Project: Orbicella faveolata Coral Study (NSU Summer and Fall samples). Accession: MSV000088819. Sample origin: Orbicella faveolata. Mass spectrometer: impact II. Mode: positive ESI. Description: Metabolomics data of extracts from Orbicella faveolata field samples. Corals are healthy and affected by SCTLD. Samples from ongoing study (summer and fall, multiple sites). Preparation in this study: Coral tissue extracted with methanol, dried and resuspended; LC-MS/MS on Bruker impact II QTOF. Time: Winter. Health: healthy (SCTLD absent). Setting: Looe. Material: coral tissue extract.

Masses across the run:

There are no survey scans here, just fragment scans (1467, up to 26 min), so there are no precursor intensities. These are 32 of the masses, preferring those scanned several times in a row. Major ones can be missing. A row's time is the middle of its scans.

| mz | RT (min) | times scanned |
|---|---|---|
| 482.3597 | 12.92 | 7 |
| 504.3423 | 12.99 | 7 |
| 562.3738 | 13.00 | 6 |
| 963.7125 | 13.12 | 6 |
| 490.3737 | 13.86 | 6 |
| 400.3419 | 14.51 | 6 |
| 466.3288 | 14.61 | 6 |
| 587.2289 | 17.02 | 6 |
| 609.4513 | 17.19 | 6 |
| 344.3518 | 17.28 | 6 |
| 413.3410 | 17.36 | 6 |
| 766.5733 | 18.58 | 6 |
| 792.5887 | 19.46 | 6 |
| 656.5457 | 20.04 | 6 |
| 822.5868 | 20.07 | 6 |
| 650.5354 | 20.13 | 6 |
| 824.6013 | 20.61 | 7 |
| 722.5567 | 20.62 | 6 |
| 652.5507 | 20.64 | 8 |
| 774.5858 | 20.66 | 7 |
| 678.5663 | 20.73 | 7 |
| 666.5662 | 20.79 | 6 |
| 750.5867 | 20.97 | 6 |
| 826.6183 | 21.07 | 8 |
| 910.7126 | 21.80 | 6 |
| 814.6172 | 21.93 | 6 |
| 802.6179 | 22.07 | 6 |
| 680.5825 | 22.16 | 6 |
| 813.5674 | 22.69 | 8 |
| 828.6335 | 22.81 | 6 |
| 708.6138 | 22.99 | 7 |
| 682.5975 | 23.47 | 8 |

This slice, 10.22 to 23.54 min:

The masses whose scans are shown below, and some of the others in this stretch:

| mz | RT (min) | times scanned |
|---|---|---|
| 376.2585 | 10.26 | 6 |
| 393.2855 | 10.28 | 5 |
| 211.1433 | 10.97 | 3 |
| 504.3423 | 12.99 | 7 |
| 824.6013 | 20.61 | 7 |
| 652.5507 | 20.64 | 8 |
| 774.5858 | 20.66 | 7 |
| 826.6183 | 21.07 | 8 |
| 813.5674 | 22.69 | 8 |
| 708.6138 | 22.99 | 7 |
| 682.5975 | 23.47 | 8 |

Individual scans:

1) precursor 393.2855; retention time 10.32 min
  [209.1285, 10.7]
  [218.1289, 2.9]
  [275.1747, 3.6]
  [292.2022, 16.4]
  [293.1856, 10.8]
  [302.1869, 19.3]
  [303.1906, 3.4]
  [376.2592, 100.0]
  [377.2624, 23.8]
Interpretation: Ion formula C21H37N4O3+; adduct and structure open. (p = 0.97).
Annotated peaks:
  376.2592 = C21H34N3O3+ loss of NH3
  302.1869 = C19H26O3+•
  293.1856 = C16H25N2O3+
  292.2022 = C16H26N3O2+
  209.1285 = C11H17N2O2+

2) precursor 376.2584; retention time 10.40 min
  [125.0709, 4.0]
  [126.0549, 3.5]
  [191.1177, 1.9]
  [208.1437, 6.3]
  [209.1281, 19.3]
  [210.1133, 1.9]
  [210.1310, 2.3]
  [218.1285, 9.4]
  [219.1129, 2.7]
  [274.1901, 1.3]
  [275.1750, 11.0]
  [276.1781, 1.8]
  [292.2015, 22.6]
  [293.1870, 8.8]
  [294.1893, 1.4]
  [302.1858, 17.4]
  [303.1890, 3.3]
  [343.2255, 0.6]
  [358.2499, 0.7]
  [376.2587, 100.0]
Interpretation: Ion formula C21H34N3O3+; adduct and structure open. (p = 0.94).
Annotated peaks:
  376.2587 = C21H34N3O3+ precursor
  302.1858 = C17H24N3O2+ loss of C4H10O
  293.1870 = C16H25N2O3+ loss of C5H9N
  292.2015 = C16H26N3O2+ loss of C5H8O
  275.1750 = C16H23N2O2+
  274.1901 = C16H24N3O+
  219.1129 = C12H15N2O2+
  218.1285 = C12H16N3O+
  210.1133 = C11H16NO3+
  209.1281 = C11H17N2O2+
  208.1437 = C11H18N3O+
  191.1177 = C11H15N2O+
  126.0549 = C6H8NO2+
  125.0709 = C6H9N2O+

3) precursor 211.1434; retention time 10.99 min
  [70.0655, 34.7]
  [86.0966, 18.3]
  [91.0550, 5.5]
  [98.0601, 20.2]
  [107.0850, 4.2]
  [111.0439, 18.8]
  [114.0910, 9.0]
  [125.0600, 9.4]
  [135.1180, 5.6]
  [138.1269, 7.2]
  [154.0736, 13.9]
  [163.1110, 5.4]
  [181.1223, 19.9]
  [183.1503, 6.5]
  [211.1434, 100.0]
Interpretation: C11H18N2O2, [M+H]+: Cyclo(proline-leucine) or an isomer (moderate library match). C1CC2C(=O)NC(CC(C)C)C(=O)N2C1.
Annotated peaks:
  211.1434 = C11H19N2O2+ precursor
  154.0736 = C7H10N2O2+•
  138.1269 = C9H16N+ loss of C2H3NO2
  114.0910 = C6H12NO+ loss of C5H7NO
  98.0601 = C5H8NO+
  86.0966 = C5H12N+
  70.0655 = C4H8N+

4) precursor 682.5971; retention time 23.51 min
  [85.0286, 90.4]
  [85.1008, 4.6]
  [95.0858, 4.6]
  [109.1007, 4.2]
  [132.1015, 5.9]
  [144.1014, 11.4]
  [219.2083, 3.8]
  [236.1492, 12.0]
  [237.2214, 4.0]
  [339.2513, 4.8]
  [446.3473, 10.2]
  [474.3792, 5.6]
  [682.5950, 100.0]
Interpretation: Level 4: C41H80NO6+.
Annotated peaks:
  682.5950 = C41H80NO6+ precursor
  474.3792 = C26H52NO6+
  446.3473 = C24H48NO6+
  339.2513 = C20H35O4+
  237.2214 = C16H29O+
  236.1492 = C10H22NO5+
  109.1007 = C8H13+
  95.0858 = C7H11+
  85.1008 = C6H13+
  85.0286 = C4H5O2+

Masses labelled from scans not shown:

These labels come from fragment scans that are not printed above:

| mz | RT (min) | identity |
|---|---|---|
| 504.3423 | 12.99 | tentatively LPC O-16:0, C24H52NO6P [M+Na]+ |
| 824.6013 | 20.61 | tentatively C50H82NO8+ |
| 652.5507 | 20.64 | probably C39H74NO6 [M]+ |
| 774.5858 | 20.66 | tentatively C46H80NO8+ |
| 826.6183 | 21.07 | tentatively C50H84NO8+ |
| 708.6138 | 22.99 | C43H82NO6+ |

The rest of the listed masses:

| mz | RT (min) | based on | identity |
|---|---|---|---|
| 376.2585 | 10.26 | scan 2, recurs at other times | C21H34N3O3+ (perhaps background, or a peak's tail) |
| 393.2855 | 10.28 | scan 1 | C21H37N4O3+ |
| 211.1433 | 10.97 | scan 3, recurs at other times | tentatively Cyclo(proline-leucine) or an isomer, C11H18N2O2 [M+H]+ (perhaps background, or a peak's tail) |
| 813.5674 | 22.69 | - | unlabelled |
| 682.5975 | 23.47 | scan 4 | C41H80NO6+ |